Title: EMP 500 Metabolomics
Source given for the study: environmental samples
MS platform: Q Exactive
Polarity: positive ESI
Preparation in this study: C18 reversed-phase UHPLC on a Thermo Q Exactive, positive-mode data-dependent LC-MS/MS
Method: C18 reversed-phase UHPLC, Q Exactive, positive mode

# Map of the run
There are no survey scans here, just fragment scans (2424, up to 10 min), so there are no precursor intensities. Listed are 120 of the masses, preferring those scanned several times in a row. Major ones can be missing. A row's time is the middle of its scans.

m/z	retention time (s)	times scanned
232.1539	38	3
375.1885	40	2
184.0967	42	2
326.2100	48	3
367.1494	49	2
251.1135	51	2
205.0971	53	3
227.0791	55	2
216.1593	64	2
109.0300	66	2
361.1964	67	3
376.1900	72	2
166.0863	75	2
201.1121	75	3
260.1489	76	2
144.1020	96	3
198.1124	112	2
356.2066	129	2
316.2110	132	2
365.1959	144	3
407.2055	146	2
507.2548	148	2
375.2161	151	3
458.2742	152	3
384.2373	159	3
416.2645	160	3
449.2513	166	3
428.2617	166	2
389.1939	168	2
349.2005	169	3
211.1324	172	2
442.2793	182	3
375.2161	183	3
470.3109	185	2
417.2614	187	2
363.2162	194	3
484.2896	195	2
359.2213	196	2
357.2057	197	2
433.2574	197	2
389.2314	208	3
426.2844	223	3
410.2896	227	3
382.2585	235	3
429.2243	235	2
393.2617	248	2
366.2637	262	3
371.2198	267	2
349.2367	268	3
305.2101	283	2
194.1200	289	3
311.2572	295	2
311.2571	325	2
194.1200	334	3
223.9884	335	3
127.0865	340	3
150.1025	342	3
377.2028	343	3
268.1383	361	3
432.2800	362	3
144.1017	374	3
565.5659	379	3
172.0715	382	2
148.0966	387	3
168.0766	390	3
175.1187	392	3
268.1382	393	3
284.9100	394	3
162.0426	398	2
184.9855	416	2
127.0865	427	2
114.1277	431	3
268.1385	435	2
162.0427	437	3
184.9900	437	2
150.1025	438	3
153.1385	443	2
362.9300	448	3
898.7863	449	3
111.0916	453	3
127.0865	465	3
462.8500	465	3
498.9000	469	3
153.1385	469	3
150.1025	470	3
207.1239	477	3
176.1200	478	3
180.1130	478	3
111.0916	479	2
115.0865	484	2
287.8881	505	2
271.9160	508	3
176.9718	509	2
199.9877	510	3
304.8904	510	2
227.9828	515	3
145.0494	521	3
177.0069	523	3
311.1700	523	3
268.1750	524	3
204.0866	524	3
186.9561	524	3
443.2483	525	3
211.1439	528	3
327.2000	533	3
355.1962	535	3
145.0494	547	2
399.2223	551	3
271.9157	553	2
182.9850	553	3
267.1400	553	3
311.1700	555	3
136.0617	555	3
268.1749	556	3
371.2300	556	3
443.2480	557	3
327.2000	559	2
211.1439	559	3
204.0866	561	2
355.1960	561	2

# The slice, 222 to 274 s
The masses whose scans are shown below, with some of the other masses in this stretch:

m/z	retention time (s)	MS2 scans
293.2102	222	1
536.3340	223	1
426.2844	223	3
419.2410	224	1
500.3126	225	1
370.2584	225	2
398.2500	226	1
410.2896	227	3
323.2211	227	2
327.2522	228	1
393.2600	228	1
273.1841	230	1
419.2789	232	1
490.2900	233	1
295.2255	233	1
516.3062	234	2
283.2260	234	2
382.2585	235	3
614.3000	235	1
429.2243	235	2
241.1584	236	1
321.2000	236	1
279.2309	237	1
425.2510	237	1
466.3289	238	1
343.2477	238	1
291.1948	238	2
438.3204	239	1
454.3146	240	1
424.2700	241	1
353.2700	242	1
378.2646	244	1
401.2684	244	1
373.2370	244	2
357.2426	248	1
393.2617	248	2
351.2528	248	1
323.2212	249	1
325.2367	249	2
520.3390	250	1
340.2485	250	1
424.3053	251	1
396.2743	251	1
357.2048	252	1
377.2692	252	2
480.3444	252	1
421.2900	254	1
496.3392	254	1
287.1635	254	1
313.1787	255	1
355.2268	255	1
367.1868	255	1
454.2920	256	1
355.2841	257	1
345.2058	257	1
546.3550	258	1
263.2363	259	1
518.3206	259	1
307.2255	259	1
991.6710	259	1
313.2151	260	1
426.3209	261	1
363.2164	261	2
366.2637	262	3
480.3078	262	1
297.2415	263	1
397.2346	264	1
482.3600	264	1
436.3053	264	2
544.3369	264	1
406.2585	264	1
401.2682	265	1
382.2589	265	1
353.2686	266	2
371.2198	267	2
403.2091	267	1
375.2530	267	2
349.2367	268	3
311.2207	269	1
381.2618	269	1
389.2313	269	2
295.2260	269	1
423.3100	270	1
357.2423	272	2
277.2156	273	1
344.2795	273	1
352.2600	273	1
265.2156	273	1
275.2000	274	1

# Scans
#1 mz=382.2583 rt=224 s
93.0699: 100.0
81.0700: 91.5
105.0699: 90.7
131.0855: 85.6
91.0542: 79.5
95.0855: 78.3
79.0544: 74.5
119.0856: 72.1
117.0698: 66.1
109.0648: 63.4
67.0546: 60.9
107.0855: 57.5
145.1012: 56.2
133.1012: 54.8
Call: Fragment formulas: 131.0855 C10H11+, 105.0699 C8H9+, 95.0855 C7H11+, 93.0699 C7H9+, 91.0542 C7H7+, 81.0700 C6H9+. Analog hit: 2(3H)-Furanone, 5-[4-[1-(acetyloxy)-4-oxo-5-[(2Z)-2-penten-1-yl]-2-cyclopenten-1-yl]butyl]dihydro- | CCC=CCC1C(=O)C=CC1(CCCCC1CCC(=O)O1)OC(C)=O | [M+NH4]+ | delta +16.0313 | +CH4. So [M+NH4]+ of C21H32O5. Treat the relationship as a lead only.

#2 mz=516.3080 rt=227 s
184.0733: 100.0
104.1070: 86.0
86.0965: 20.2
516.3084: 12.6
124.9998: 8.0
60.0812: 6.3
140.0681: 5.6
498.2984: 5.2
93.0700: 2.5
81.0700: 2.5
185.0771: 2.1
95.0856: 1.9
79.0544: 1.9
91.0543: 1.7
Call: Assigned product ions: 184.0733 C5H15NO4P+, 104.1070 C5H14NO+. Lipid: LPC 18:4 (C26H46NO7P, [M+H]+).

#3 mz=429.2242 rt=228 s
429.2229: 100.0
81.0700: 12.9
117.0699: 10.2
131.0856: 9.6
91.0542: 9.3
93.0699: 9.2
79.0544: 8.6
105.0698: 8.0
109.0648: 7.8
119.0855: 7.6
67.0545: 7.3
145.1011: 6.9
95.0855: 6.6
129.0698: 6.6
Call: Assigned ions: 131.0856 C10H11+, 117.0699 C9H9+, 93.0699 C7H9+, 91.0542 C7H7+, 81.0700 C6H9+, 79.0544 C6H7+. C23H34NaO6+; most likely C23H34O6 as [M+Na]+. No structure assigned. Estimated probability 0.94.

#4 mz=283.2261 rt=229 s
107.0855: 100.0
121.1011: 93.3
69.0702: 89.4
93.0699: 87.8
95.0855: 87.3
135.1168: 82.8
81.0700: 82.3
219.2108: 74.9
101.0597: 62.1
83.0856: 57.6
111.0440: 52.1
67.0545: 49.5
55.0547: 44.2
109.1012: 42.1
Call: Assigned product ions: 121.1011 C9H13+, 107.0855 C8H11+, 93.0699 C7H9+, 69.0702 C5H9+. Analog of 2-(7-hydroxy-6-methyloctyl)-2H-furan-5-one (CC(O)C(C)CCCCCC1C=CC(=O)O1); mass difference +56.0626, +C4H8. That gives C17H30O3 ([M+H]+). The scaffold is a hypothesis.

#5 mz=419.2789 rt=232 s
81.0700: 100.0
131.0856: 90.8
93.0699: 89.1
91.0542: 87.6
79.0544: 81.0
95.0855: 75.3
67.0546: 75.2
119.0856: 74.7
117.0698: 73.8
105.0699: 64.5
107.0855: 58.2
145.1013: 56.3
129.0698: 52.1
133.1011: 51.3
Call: Fragments: 131.0856 C10H11+, 93.0699 C7H9+, 81.0700 C6H9+. The ion is C25H39O5+. Estimated probability 1.00.

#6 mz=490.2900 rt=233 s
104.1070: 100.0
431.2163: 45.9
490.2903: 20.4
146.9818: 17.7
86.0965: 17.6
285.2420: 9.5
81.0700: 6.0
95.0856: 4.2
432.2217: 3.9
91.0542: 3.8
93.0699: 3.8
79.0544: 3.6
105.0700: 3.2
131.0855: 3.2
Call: Assigned ions: 431.2163 C19H37NaO7P+, 146.9818 C2H5NaO4P+, 104.1070 C5H14NO+, 86.0965 C5H12N+. Level 3: C22H46NO7P | [M+Na]+ | LPC 14:0 or isomer. (lysophosphatidylcholine)

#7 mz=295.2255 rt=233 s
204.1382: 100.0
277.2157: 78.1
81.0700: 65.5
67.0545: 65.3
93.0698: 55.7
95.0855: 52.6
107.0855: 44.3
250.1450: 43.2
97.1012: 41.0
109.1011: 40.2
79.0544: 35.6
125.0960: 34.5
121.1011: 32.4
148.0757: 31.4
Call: Fragments: 277.2157 C18H29O2+, 81.0700 C6H9+. The ion is C18H31O3+. Estimated probability 1.00.

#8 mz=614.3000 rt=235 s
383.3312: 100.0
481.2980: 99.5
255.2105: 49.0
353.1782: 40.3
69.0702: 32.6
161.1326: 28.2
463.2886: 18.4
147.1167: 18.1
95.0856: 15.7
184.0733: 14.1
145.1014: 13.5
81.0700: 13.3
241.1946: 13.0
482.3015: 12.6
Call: Assigned ions: 255.2105 C19H27+, 161.1326 C12H17+, 147.1167 C11H15+, 69.0702 C5H9+. C27H52NO10S2+; most likely C27H48O10S2 as [M+NH4]+. No structure assigned. Estimated probability 0.90. Class: Steroids and steroid derivatives.

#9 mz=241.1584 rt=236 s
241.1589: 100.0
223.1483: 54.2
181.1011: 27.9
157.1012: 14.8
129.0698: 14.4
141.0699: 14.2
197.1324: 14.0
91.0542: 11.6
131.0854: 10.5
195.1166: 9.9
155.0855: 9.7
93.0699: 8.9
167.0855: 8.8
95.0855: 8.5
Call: Assigned product ions: 223.1483 C17H19+, 181.1011 C14H13+, 157.1012 C12H13+. The ion is C17H21O+. Estimated probability 0.99.

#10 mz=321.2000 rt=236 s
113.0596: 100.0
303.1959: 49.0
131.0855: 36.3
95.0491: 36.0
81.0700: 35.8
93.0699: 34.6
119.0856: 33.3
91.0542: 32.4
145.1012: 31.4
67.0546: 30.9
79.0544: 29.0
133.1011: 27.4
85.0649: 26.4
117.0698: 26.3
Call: Low-mass fragments fit 131.0855 C10H11+, 113.0596 C6H9O2+, 95.0491 C6H7O+, 93.0699 C7H9+, 81.0700 C6H9+.

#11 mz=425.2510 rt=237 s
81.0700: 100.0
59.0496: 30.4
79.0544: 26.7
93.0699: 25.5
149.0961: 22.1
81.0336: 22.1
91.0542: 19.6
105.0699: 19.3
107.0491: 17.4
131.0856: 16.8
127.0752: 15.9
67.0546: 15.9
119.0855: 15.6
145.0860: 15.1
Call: Tentative composition C21H38NaO7+. Another ion of the same compound would help confirm this. Estimated probability 0.66.

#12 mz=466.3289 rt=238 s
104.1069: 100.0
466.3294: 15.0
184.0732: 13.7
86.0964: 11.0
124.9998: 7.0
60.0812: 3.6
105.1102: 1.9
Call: Fragment formulas: 184.0732 C5H15NO4P+, 104.1069 C5H14NO+, 86.0964 C5H12N+. Tentatively the lipid LPC O-15:1 (C23H48NO6P, [M+H]+). Estimated probability 0.67.

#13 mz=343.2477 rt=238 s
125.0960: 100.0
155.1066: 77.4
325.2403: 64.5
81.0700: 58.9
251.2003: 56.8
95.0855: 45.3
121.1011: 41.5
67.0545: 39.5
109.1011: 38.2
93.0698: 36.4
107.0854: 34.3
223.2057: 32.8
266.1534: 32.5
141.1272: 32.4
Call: Assigned ions: 155.1066 C9H15O2+, 125.0960 C8H13O+, 81.0700 C6H9+. C19H35O5+; most likely C19H34O5 as [M+H]+. No structure assigned. Estimated probability 0.77.

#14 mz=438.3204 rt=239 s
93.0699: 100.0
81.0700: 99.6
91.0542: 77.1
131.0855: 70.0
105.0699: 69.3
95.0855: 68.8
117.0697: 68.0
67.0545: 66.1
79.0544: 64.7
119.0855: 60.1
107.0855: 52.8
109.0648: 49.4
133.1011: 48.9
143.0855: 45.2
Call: Fragments: 131.0855 C10H11+, 93.0699 C7H9+, 91.0542 C7H7+, 81.0700 C6H9+. The ion is C25H44NO5+. Estimated probability 0.99.

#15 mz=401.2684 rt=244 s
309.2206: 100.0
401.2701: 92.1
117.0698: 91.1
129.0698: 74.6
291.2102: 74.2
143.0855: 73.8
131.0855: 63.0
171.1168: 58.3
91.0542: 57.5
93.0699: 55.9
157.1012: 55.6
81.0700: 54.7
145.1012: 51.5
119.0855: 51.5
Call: Fragments: 309.2206 C22H29O+, 291.2102 C22H27+, 129.0698 C10H9+, 117.0698 C9H9+. Tentatively the lipid MG 22:6;O (C25H38O5, [M+H-H2O]+). Estimated probability 0.63.

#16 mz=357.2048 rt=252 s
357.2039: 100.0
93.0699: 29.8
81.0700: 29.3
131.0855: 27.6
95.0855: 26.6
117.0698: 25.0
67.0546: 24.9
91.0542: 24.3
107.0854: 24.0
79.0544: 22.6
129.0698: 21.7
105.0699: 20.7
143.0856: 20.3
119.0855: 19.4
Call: Tentative composition C20H30NaO4+. Another ion of the same compound would help confirm this. Estimated probability 0.83.

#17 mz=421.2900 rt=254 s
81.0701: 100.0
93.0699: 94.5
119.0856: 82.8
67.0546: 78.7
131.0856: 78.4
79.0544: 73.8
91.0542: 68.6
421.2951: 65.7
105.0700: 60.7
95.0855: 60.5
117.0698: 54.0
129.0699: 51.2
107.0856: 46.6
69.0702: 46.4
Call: Tentative formulas, best first: C20H41N2O7+, score 0.42. Low-mass fragments fit 131.0856 C10H11+, 119.0856 C9H11+, 93.0699 C7H9+, 81.0701 C6H9+, 67.0546 C5H7+.

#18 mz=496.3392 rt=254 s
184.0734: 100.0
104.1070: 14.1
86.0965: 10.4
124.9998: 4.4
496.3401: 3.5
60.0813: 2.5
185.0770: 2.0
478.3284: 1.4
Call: Peaks explained: 184.0734 C5H15NO4P+, 124.9998 C2H6O4P+, 104.1070 C5H14NO+, 86.0965 C5H12N+. Lipid: LPC 16:0 (C24H50NO7P, [M+H]+).

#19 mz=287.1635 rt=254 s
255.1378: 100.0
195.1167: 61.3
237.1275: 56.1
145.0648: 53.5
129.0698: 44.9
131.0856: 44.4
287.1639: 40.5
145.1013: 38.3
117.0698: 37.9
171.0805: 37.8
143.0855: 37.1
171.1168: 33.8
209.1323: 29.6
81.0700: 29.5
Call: Assigned ions: 255.1378 C17H19O2+, 237.1275 C17H17O+, 195.1167 C15H15+. The ion is C18H23O3+. Estimated probability 1.00.

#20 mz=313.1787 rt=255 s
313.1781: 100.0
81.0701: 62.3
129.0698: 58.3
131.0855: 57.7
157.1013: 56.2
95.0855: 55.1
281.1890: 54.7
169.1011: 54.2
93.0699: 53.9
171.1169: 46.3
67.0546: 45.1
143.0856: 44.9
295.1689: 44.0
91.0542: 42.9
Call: The ion is C20H25O3+. Estimated probability 0.99.

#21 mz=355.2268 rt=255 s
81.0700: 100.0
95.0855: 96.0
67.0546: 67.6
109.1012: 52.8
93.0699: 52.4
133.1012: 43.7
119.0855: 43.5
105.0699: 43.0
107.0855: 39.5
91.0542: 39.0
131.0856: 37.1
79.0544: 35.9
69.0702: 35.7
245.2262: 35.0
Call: Assigned ions: 133.1012 C10H13+, 109.1012 C8H13+, 95.0855 C7H11+, 93.0699 C7H9+, 81.0700 C6H9+, 67.0546 C5H7+. The ion is C23H31O3+. Estimated probability 0.99.

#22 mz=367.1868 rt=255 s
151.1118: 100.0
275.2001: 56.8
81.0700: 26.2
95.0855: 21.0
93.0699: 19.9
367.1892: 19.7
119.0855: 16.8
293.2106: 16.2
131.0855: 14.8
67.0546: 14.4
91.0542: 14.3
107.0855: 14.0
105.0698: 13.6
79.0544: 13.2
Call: Assigned ions: 275.2001 C18H27O2+, 151.1118 C10H15O+, 95.0855 C7H11+, 81.0700 C6H9+. Tentative composition C21H28NaO4+. Estimated probability 0.66.
Ranked candidates for C21H28O4 [M+Na]+:
- 21-hydroxypregn-4-ene-3,11,20-trione, CC12CCC(=O)C=C1CCC1C2C(=O)CC2(C)C(C(=O)CO)CCC12 (46%)
- none of these (54%)

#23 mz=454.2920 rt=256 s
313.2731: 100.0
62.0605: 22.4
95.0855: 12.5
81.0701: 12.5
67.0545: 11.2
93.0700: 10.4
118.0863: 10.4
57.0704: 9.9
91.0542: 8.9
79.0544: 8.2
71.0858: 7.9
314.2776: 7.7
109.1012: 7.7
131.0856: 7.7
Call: Peaks explained: 313.2731 C19H37O3+, 62.0605 C2H8NO+. Fragments are those of a lysophosphatidylethanolamine. Mass fits LPE 16:0, C21H44NO7P, as [M+H]+.

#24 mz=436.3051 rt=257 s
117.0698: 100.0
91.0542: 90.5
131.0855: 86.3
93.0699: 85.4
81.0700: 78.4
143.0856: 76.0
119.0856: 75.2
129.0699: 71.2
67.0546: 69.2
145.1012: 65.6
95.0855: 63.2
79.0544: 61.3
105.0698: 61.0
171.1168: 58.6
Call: Fragments: 131.0855 C10H11+, 117.0698 C9H9+, 91.0542 C7H7+. The ion is C25H42NO5+. Estimated probability 1.00.

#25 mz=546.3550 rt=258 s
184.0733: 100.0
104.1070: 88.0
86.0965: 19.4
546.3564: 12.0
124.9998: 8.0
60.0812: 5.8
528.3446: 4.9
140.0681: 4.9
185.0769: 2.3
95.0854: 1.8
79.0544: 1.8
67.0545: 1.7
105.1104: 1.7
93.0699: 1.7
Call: Assigned ions: 184.0733 C5H15NO4P+, 104.1070 C5H14NO+. Lipid: LPC 20:3 (C28H52NO7P, [M+H]+).

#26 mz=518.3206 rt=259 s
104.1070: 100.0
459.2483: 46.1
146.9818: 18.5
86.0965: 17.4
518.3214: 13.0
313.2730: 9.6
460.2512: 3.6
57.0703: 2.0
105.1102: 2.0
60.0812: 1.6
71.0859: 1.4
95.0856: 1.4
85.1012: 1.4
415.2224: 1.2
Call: Appears at about the same time as scan 18, and the two masses fit one molecule, C24H50NO7P, as [M+H]+ there and [M+Na]+ here. Assigned product ions: 459.2483 C21H41NaO7P+, 104.1070 C5H14NO+. Lipid LPC 16:0 (C24H50NO7P, [M+Na]+), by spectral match. Belongs to lysophosphatidylcholine.

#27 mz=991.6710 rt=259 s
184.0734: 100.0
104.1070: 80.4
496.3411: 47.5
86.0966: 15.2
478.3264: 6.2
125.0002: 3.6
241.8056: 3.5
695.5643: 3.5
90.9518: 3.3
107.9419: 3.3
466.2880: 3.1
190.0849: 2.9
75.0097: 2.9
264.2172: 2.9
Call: Fragment formulas: 184.0734 C5H15NO4P+, 104.1070 C5H14NO+. The ion is C48H101N2O14P2+. Estimated probability 0.98. Class: Glycerophospholipids.

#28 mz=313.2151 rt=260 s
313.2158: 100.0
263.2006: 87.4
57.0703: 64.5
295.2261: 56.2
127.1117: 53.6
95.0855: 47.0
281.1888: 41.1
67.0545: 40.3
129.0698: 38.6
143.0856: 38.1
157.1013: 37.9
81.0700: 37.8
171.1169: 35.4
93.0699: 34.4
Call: The ion is C21H29O2+. This scan alone may not settle the call. Estimated probability 0.94.

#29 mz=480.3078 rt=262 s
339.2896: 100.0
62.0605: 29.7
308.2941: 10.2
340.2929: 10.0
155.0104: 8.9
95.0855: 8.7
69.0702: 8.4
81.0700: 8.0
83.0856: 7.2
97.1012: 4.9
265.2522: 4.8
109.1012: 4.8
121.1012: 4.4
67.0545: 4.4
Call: Assigned product ions: 339.2896 C21H39O3+, 308.2941 C20H38NO+, 62.0605 C2H8NO+. Level 3: LPE 18:1 | C23H46NO7P | [M+H]+.

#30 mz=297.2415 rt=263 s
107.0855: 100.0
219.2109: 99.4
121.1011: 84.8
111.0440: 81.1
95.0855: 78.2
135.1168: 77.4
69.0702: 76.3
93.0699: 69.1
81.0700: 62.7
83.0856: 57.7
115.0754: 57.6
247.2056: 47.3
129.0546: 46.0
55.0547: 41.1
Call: Fragments: 219.2109 C16H27+, 121.1011 C9H13+, 107.0855 C8H11+. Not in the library, but it fragments like FA 18:1 offset by +13.9793 = +O -H2. So [M+H]+ of C18H32O3. Treat the relationship as a lead only.

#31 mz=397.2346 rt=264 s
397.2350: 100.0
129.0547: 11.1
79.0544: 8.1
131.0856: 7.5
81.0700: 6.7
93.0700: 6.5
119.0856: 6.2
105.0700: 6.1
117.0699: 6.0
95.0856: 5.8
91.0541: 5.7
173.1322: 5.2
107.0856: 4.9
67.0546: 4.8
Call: Peaks explained: 131.0856 C10H11+, 129.0547 C6H9O3+, 119.0856 C9H11+, 93.0700 C7H9+, 81.0700 C6H9+, 79.0544 C6H7+. Tentative composition C23H34NaO4+. Estimated probability 0.66.

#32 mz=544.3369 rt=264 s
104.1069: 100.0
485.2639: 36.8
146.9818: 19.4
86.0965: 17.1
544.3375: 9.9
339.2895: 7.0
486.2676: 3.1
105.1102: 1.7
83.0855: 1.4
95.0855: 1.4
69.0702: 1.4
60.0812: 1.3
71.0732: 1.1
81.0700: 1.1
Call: Losses: C3H9N (trimethylamine) to 485.2639. Diagnostic: 104.1069 choline. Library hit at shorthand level: LPC 18:1 | C26H52NO7P | [M+Na]+. (lysophosphatidylcholine)

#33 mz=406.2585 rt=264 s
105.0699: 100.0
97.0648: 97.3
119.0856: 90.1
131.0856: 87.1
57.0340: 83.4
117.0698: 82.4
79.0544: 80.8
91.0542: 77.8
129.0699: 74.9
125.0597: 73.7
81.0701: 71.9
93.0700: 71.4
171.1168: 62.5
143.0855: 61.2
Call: Peaks explained: 105.0699 C8H9+, 97.0648 C6H9O+. C23H36NO5+; most likely C23H32O5 as [M+NH4]+. No structure assigned. Estimated probability 0.77.

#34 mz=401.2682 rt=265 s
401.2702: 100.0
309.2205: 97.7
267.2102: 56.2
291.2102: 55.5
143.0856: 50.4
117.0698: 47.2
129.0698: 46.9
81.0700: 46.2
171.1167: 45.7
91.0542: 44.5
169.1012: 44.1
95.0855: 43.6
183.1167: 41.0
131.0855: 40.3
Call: The ion is C25H37O4+. Estimated probability 1.00.

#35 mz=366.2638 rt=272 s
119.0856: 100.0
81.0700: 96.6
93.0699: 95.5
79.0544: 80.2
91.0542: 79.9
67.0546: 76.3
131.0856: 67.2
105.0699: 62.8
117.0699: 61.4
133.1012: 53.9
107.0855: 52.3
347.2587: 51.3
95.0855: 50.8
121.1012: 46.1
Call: Tentative formulas, best first: C21H36NO4+, score 0.87. Assuming C21H36NO4+: assigned ions: 119.0856 C9H11+, 93.0699 C7H9+, 81.0700 C6H9+.

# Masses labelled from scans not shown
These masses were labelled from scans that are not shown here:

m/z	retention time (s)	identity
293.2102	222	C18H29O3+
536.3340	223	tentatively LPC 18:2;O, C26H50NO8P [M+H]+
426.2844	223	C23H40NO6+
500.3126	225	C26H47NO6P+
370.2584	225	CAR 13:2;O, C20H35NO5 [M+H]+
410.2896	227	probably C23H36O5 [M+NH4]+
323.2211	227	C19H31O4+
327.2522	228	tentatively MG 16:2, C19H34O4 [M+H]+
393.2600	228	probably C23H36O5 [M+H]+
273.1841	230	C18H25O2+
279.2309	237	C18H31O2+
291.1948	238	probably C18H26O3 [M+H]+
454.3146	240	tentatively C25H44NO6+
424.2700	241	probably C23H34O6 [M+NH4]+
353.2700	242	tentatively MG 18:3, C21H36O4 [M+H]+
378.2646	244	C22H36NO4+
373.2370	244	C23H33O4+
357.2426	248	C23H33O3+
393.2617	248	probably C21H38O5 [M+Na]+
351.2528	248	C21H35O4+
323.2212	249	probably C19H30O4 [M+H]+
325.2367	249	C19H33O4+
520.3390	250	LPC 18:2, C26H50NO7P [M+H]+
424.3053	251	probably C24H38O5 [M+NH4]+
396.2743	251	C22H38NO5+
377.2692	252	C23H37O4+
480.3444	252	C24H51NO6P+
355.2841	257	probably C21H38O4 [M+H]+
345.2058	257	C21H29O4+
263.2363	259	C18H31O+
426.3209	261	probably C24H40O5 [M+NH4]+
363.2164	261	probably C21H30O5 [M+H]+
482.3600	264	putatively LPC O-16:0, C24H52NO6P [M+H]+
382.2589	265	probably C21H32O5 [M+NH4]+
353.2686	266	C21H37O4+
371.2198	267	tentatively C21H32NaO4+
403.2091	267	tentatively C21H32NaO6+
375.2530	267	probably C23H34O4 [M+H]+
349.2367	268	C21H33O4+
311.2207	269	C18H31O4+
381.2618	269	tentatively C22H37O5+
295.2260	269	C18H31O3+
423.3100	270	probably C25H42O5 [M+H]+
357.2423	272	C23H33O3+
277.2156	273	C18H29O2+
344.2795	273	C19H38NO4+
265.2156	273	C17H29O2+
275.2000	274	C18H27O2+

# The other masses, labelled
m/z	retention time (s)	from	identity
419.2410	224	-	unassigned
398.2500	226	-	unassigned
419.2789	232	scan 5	C25H39O5+
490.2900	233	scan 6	tentatively LPC 14:0 or an isomer, C22H46NO7P [M+Na]+
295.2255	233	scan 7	C18H31O3+
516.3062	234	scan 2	LPC 18:4, C26H46NO7P [M+H]+
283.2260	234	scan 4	probably C17H30O3 [M+H]+
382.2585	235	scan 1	probably C21H32O5 [M+NH4]+
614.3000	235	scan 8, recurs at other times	probably C27H48O10S2 [M+NH4]+ (perhaps background, or a peak's tail)
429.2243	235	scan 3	probably C23H34O6 [M+Na]+
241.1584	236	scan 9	C17H21O+
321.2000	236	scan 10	unassigned
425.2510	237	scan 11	tentatively C21H38NaO7+
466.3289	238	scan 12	tentatively LPC O-15:1, C23H48NO6P [M+H]+
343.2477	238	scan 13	probably C19H34O5 [M+H]+
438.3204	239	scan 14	C25H44NO5+
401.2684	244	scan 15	tentatively MG 22:6;O, C25H38O5 [M+H-H2O]+
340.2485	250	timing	probably [M+NH4]+ of the molecule that gives 323.2212 (C19H30O4)
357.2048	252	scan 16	tentatively C20H30NaO4+
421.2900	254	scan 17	unassigned
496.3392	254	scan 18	LPC 16:0, C24H50NO7P [M+H]+
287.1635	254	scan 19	C18H23O3+
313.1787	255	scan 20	C20H25O3+
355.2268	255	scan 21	C23H31O3+
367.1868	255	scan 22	tentatively C21H28NaO4+
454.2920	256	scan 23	LPE 16:0, C21H44NO7P [M+H]+
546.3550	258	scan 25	LPC 20:3, C28H52NO7P [M+H]+
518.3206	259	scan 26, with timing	probably [M+Na]+ of the molecule that gives 496.3392 (LPC 16:0)
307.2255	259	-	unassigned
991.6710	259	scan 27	C48H101N2O14P2+
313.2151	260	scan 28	probably C21H29O2+
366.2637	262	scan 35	unassigned
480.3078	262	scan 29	LPE 18:1, C23H46NO7P [M+H]+
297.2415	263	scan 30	probably C18H32O3 [M+H]+
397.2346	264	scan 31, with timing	probably [M+Na]+ of the molecule that gives 375.2530 (C23H34O4)
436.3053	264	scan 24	C25H42NO5+
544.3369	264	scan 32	putatively LPC 18:1, C26H52NO7P [M+Na]+
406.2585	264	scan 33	probably C23H32O5 [M+NH4]+
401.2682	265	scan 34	C25H37O4+
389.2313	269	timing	probably [M+H]+ of the molecule that gives 406.2585 (C23H32O5)
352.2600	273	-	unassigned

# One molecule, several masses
- At 249 s, 2 masses probably come from one molecule, C19H30O4: 323.2212 [M+H]+ and 340.2485 [M+NH4]+.
- At 254 s, 2 masses probably come from one molecule, LPC 16:0 (C24H50NO7P): 496.3392 [M+H]+ and 518.3206 [M+Na]+.
- At 264 s, 2 masses probably come from one molecule, C23H32O5: 406.2585 [M+NH4]+ and 389.2313 [M+H]+.
- At 267 s, 2 masses probably come from one molecule, C23H34O4: 375.2530 [M+H]+ and 397.2346 [M+Na]+.